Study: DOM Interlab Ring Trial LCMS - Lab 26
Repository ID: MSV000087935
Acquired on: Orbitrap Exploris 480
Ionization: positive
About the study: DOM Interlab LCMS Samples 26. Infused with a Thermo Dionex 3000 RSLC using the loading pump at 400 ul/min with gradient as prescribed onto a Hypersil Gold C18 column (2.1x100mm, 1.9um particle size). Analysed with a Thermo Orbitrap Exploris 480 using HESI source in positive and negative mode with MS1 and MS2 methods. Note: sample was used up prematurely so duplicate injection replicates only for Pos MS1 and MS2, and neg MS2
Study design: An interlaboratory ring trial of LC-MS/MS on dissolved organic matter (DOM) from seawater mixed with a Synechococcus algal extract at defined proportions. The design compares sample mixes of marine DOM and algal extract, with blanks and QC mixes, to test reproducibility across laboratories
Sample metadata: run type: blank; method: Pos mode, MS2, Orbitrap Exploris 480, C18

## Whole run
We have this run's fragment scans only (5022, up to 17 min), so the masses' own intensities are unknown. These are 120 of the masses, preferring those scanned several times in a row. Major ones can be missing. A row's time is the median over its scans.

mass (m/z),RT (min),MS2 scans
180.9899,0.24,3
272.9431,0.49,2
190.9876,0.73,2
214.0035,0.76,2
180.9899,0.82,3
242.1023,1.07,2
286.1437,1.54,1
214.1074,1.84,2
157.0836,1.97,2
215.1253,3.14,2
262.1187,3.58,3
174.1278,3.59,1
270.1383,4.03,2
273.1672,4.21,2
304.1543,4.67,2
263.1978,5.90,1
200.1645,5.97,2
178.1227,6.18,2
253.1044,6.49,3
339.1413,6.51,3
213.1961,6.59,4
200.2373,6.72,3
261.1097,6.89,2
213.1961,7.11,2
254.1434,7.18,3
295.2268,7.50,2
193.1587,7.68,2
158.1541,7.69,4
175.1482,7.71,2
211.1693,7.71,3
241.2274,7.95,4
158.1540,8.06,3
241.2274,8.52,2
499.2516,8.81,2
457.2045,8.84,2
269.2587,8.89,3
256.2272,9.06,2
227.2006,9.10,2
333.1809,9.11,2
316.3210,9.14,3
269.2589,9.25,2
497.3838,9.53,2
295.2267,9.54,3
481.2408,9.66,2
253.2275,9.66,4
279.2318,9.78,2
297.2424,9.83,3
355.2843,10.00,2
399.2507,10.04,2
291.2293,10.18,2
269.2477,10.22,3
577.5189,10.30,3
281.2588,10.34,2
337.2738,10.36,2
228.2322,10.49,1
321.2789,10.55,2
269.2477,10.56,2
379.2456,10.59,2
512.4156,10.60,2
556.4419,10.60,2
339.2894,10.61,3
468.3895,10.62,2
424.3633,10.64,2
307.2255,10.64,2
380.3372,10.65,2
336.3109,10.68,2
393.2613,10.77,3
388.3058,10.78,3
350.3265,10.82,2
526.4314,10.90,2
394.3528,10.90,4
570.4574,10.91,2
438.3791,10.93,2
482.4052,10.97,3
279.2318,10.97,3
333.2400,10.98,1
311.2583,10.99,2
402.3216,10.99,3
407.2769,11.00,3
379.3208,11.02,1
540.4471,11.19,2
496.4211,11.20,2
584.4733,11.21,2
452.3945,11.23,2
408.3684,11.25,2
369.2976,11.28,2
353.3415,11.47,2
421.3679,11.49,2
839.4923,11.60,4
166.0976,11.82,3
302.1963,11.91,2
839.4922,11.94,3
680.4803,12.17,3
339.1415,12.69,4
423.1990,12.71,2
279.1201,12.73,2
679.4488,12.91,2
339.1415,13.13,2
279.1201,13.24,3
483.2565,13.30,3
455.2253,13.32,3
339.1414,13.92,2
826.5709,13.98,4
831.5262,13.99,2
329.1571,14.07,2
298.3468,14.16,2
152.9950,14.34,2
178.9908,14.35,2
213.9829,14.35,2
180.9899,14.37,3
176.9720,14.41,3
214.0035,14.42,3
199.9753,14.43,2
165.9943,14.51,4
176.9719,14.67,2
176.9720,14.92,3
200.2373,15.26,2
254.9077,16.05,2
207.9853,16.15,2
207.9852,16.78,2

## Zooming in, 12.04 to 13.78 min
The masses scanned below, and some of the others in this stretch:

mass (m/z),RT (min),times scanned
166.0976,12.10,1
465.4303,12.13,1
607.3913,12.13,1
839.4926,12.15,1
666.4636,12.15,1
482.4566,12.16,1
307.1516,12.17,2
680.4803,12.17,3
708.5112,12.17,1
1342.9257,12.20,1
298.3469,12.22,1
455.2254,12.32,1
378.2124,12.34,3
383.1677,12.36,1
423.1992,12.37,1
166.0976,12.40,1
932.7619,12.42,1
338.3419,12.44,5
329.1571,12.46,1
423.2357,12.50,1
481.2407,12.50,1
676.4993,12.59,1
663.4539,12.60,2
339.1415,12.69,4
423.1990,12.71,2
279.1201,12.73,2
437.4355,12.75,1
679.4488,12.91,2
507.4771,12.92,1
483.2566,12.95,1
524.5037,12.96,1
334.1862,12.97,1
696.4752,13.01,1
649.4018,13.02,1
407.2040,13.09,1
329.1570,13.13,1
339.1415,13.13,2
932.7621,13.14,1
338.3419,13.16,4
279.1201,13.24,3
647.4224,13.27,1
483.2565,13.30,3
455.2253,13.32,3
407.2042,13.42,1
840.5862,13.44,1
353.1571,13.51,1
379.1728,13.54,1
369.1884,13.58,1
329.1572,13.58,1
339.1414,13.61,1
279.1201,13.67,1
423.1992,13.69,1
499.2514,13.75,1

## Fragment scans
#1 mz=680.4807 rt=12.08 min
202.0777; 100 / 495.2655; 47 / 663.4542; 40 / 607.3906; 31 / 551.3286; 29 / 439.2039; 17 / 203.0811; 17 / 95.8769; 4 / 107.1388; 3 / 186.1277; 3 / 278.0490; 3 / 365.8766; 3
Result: Tentative composition C42H67NO4P+.
Peak assignments:
  663.4542 C42H64O4P+
  607.3906 C38H56O4P+
  551.3286 C34H48O4P+
  495.2655 C30H40O4P+
  439.2039 C26H32O4P+

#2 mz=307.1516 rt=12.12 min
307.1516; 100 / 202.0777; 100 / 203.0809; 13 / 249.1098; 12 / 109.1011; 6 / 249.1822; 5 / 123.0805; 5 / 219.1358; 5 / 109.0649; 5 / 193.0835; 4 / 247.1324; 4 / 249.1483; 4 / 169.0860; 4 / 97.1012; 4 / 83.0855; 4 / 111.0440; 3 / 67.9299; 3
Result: Tentative composition C15H24NaO5+.

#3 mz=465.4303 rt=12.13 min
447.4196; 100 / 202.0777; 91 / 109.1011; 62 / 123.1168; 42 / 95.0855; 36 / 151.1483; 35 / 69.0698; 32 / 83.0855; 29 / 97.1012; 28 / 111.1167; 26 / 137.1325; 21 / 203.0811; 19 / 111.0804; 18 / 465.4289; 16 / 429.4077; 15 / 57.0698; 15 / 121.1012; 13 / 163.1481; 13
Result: C30H57O3+; most likely C30H56O3 as [M+H]+. No structure assigned.
Peak assignments:
  465.4289 C30H57O3+ precursor
  447.4196 C30H55O2+
  163.1481 C12H19+
  151.1483 C11H19+
  137.1325 C10H17+
  123.1168 C9H15+
  121.1012 C9H13+
  111.1167 C8H15+
  111.0804 C7H11O+
  109.1011 C8H13+
  97.1012 C7H13+
  95.0855 C7H11+
  83.0855 C6H11+
  69.0698 C5H9+
  57.0698 C4H9+

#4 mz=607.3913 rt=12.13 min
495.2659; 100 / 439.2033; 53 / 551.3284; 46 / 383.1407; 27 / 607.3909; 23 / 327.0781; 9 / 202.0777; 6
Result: C38H56O4P+; most likely C38H55O4P as [M+H]+. No structure assigned. Class: Organic phosphoric acids and derivatives.
Peak assignments:
  607.3909 C38H56O4P+ precursor
  551.3284 C34H48O4P+
  495.2659 C30H40O4P+
  439.2033 C26H32O4P+
  383.1407 C22H24O4P+
  327.0781 C18H16O4P+
Chance of each structure for C38H55O4P [M+H]+:
  CC(C)(C)c1ccc(OP(=O)(Oc2ccc(C(C)(C)C)cc2C(C)(C)C)Oc2ccc(C(C)(C)C)cc2C(C)(C)C)cc1 (in silico) (0.16)
  (2-tert-butylphenyl) bis(2,4-ditert-butylphenyl) phosphate, CC(C)(C)c1ccc(OP(=O)(Oc2ccccc2C(C)(C)C)Oc2ccc(C(C)(C)C)cc2C(C)(C)C)c(C(C)(C)C)c1 (0.04)
  something else (0.80)

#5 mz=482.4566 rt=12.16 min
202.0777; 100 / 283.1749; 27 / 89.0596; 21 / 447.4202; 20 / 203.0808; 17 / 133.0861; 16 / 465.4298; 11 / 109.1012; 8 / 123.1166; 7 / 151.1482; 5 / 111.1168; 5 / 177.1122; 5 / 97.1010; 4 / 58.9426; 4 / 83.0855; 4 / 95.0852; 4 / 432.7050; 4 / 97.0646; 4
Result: Comes out with scan 3, and together they fit one molecule, C30H56O3, as [M+H]+ there and [M+NH4]+ here. So this ion is probably C30H60NO3+.

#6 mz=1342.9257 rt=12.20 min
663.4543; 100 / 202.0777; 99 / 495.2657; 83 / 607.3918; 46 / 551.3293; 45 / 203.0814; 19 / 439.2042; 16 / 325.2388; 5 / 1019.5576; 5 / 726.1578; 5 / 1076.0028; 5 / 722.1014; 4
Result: Ion formula C84H130NO8P2+; adduct and structure open. This ion alone may not settle the call.

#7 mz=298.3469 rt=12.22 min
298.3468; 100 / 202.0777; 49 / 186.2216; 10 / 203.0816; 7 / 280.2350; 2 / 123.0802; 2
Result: Tentative composition C20H44N+.

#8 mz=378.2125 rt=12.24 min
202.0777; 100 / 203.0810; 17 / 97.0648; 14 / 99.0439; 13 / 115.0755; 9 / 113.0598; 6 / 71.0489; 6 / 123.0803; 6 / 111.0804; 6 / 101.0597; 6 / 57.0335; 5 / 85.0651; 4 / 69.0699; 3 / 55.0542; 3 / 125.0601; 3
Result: Tentative composition C17H32NO8+.
Peak assignments:
  115.0755 C6H11O2+
  113.0598 C6H9O2+
  111.0804 C7H11O+
  101.0597 C5H9O2+
  99.0439 C5H7O2+
  97.0648 C6H9O+
  71.0489 C4H7O+
  57.0335 C3H5O+
Chance of each structure for C17H28O8 [M+NH4]+:
  C(OCC(COCC1CO1)(COCC1CO1)COCC1CO1)C1CO1 (0.19)
  something else (0.81)

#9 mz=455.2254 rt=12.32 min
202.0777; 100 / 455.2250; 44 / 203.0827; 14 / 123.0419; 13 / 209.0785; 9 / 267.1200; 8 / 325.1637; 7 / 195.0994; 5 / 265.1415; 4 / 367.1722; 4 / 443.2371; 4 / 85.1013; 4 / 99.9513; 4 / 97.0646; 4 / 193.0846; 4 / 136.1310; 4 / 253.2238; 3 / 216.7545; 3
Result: Tentative composition C21H36NaO9+. This spectrum alone may not be enough to confirm it.
Peak assignments:
  455.2250 C21H36NaO9+ precursor
  367.1722 C17H28NaO7+
  325.1637 C17H25O6+
  267.1200 C12H20NaO5+
  265.1415 C13H22NaO4+
  209.0785 C9H14NaO4+
  195.0994 C9H16NaO3+
  123.0419 C5H8NaO2+

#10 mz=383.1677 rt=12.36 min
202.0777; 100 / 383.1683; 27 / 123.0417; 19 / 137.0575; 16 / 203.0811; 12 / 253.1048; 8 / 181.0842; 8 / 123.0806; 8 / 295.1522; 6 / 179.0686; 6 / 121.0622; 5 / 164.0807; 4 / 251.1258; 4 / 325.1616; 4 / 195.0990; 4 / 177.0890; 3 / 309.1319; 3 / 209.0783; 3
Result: Formula candidates: C17H28NaO8+ 0.27. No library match.

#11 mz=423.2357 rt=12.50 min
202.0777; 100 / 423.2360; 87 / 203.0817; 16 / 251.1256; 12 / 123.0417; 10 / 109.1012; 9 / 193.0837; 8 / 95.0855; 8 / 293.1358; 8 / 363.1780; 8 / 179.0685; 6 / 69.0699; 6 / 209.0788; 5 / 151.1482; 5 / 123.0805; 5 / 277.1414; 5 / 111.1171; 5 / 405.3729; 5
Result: Tentative composition C21H36NaO7+. This spectrum alone may not be enough to confirm it.

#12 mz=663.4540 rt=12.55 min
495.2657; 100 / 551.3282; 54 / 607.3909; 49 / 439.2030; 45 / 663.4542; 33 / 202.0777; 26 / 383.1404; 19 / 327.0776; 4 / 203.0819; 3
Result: C42H63O4P, seen as [M+H]+. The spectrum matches Tris(2,4-di-tert-butylphenyl)phosphate, CC(C)(C)c1ccc(OP(=O)(Oc2ccc(C(C)(C)C)cc2C(C)(C)C)Oc2ccc(C(C)(C)C)cc2C(C)(C)C)c(C(C)(C)C)c1 (MSI level 2). Belongs to Organic acids and derivatives > Organic phosphoric acids and derivatives.
Peak assignments:
  663.4542 C42H64O4P+ precursor
  607.3909 C38H56O4P+
  551.3282 C34H48O4P+
  495.2657 C30H40O4P+
  439.2030 C26H32O4P+
  383.1404 C22H24O4P+

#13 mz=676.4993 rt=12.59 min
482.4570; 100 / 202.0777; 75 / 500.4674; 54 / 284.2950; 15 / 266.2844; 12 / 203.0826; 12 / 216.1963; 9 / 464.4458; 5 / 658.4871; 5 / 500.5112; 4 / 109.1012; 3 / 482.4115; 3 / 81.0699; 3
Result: C36H70NO10+; most likely C36H69NO10 as [M+H]+. No structure assigned.
Peak assignments:
  658.4871 C36H68NO9+
  500.4674 C30H62NO4+
  482.4570 C30H60NO3+
  464.4458 C30H58NO2+
  284.2950 C18H38NO+
  266.2844 C18H36N+
  216.1963 C12H26NO2+
Chance of each structure for C36H69NO10 [M+H]+:
  CCCCCCCCCCCCCCCC(O)C(COC1OC(C(=O)O)C(O)C(O)C1O)NC(=O)C(O)CCCCCCCCCC (in silico) (0.22)
  something else (0.78)

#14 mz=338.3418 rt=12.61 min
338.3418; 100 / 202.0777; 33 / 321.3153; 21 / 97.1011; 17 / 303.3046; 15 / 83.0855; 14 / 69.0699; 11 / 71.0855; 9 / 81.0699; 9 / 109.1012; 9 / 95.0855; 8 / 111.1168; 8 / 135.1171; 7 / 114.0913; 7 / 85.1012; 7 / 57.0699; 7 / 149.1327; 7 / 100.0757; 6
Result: Ion formula C22H44NO+; adduct and structure open. Possibly formed in the source.
Peak assignments:
  338.3418 C22H44NO+ precursor
  321.3153 C22H41O+
  303.3046 C22H39+
  149.1327 C11H17+
  135.1171 C10H15+
  114.0913 C6H12NO+
  111.1168 C8H15+
  109.1012 C8H13+
  100.0757 C5H10NO+
  97.1011 C7H13+
  95.0855 C7H11+
  85.1012 C6H13+
  83.0855 C6H11+
  81.0699 C6H9+
  71.0855 C5H11+
  69.0699 C5H9+
  57.0699 C4H9+

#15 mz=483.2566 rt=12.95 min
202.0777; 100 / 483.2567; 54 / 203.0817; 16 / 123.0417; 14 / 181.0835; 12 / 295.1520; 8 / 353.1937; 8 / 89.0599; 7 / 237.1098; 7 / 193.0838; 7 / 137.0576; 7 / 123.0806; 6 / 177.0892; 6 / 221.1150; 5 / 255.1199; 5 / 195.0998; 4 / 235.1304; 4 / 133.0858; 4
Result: By mass alone: 89.0599 C4H9O2+. No formula scored well. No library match.

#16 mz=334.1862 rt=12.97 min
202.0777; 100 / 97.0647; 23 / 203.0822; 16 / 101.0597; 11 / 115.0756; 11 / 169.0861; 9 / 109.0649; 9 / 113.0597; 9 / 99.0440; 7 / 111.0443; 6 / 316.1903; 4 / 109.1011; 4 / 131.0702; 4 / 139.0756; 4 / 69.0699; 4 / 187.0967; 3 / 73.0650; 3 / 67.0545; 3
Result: Tentative composition C15H28NO7+. This ion alone may not settle the call. Some main peaks are unassigned, so the spectrum may be mixed.

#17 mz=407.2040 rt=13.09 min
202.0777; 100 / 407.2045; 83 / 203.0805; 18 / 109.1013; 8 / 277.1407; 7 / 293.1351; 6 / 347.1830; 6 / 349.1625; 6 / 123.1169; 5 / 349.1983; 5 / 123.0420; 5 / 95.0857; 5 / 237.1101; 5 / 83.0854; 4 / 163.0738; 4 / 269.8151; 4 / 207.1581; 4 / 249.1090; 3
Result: Tentative composition C20H32NaO7+. This ion alone may not settle the call.
Peak assignments:
  407.2045 C20H32NaO7+ precursor
  349.1983 C18H30NaO5+
  349.1625 C17H26NaO6+
  347.1830 C18H28NaO5+
  293.1351 C14H22NaO5+
  277.1407 C14H22NaO4+
  237.1101 C11H18NaO4+
  123.1169 C9H15+
  123.0420 C5H8NaO2+
  109.1013 C8H13+
  95.0857 C7H11+
  83.0854 C6H11+

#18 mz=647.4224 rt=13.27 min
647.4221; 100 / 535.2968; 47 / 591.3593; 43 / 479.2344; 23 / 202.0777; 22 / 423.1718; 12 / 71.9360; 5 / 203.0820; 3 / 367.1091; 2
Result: Mass differences fit C4H8 to 591.3593. Formula candidates: C30H63O14+ 0.39. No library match.

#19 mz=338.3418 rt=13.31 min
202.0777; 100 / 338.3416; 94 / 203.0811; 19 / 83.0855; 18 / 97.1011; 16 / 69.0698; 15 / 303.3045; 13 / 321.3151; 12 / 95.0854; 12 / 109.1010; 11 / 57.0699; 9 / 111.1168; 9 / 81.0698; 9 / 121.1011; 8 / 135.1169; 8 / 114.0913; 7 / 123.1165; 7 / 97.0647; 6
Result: Ion formula C22H44NO+; adduct and structure open.

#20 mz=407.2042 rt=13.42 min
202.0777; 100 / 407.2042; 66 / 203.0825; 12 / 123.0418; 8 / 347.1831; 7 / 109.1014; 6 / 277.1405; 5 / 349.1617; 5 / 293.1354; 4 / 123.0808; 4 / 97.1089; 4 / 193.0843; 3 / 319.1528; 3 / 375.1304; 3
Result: Ion formula C20H32NaO7+; adduct and structure open. This ion alone may not settle the call.
Peak assignments:
  407.2042 C20H32NaO7+ precursor
  349.1617 C17H26NaO6+
  347.1831 C18H28NaO5+
  293.1354 C14H22NaO5+
  277.1405 C14H22NaO4+
  123.0418 C5H8NaO2+
  109.1014 C8H13+

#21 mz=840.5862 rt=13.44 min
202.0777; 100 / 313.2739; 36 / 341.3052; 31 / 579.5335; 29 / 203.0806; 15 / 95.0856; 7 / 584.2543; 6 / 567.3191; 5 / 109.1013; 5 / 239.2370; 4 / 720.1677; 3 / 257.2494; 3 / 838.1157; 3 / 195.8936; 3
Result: SQDG 16:0_18:0, C43H82O12S, [M+NH4]+; sulfoquinovosyldiacylglycerol by its class-specific fragments. The spectrum gives chain length, not branching or attachment site.
Peak assignments:
  579.5335 C37H71O4+
  567.3191 C27H51O10S+
  341.3052 C21H41O3+
  313.2739 C19H37O3+
  239.2370 C16H31O+
  109.1013 C8H13+
  95.0856 C7H11+

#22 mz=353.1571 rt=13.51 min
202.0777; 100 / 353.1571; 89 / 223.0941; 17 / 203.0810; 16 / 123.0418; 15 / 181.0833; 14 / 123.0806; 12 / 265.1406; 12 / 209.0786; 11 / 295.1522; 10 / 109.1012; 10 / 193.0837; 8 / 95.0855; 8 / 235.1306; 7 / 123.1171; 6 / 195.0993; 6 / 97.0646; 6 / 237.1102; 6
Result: Tentative composition C16H26NaO7+. This spectrum alone may not be enough to confirm it.

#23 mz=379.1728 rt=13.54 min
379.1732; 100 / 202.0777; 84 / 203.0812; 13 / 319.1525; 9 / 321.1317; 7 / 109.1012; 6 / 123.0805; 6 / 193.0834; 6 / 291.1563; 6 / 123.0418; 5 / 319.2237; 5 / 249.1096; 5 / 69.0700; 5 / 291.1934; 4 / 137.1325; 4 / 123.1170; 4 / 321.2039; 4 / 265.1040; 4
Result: Tentative composition C18H28NaO7+. This ion alone may not settle the call.
Peak assignments:
  379.1732 C18H28NaO7+ precursor
  321.1317 C15H22NaO6+
  319.1525 C16H24NaO5+
  291.1934 C16H28NaO3+
  291.1563 C15H24NaO4+
  265.1040 C12H18NaO5+
  249.1096 C12H18NaO4+
  193.0834 C9H14NaO3+
  137.1325 C10H17+
  123.1170 C9H15+
  123.0418 C5H8NaO2+
  109.1012 C8H13+
  69.0700 C5H9+

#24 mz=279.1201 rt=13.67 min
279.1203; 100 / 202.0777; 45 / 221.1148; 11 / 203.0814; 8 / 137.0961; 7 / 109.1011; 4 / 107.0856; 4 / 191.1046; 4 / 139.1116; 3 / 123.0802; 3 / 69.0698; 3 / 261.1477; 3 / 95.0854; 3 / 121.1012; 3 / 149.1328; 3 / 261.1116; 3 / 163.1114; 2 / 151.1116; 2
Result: Ion formula C13H20NaO5+; adduct and structure open. This ion alone may not settle the call.

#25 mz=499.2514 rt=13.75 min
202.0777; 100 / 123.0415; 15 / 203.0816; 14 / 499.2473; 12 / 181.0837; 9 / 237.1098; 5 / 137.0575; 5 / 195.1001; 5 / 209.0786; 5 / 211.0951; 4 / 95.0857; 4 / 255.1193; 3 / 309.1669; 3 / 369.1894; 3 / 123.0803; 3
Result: No formula scored well. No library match.

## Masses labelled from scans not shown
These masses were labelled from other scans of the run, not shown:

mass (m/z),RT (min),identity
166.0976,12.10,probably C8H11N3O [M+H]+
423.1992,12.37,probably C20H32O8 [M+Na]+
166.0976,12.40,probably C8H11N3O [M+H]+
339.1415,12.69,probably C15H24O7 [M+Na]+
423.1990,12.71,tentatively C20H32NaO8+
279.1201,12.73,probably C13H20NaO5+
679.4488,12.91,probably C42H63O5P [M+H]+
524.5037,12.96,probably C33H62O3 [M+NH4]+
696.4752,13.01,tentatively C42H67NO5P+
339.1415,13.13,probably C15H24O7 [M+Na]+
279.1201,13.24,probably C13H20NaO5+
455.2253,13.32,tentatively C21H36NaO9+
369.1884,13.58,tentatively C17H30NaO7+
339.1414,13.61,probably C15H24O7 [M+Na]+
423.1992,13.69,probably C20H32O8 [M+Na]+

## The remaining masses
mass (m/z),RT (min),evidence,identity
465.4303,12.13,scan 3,probably C30H56O3 [M+H]+
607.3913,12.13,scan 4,probably C38H55O4P [M+H]+
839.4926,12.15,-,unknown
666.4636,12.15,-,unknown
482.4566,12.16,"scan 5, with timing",probably [M+NH4]+ of the molecule that gives 465.4303 (C30H56O3)
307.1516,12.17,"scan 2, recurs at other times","tentatively C15H24NaO5+ (perhaps background, or a peak's tail)"
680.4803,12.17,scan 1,tentatively C42H67NO4P+
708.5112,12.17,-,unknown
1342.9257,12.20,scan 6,probably C84H130NO8P2+
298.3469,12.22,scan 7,tentatively C20H44N+
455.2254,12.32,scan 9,tentatively C21H36NaO9+
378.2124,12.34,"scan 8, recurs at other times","tentatively C17H32NO8+ (perhaps background, or a peak's tail)"
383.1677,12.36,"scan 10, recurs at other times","unknown (perhaps background, or a peak's tail)"
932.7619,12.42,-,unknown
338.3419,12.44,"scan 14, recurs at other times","C22H44NO+ (perhaps background, or a peak's tail)"
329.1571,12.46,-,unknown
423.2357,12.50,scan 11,tentatively C21H36NaO7+
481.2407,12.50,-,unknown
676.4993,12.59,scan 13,probably C36H69NO10 [M+H]+
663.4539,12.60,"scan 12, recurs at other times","putatively Tris(2,4-di-tert-butylphenyl)phosphate, C42H63O4P [M+H]+, usually a lab contaminant (perhaps background, or a peak's tail)"
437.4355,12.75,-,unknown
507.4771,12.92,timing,probably [M+H]+ of the molecule that gives 524.5037 (C33H62O3)
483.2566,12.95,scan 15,unknown
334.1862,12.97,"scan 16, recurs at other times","tentatively C15H28NO7+ (the spectrum may be mixed) (perhaps background, or a peak's tail)"
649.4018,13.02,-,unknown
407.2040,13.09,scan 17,tentatively C20H32NaO7+
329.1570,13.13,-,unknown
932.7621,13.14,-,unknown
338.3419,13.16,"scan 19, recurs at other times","probably C22H44NO+ (perhaps background, or a peak's tail)"
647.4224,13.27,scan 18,unknown
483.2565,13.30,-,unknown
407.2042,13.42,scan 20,probably C20H32NaO7+
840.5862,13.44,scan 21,"SQDG 16:0_18:0, C43H82O12S [M+NH4]+"
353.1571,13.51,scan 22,tentatively C16H26NaO7+
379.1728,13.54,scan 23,tentatively C18H28NaO7+
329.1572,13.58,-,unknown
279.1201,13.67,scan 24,probably C13H20NaO5+
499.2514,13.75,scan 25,unknown

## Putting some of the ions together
- At 12.13 min, 2 masses probably come from one molecule, C30H56O3: 465.4303 [M+H]+ and 482.4566 [M+NH4]+.
- At 12.96 min, 2 masses probably come from one molecule, C33H62O3: 524.5037 [M+NH4]+ and 507.4771 [M+H]+.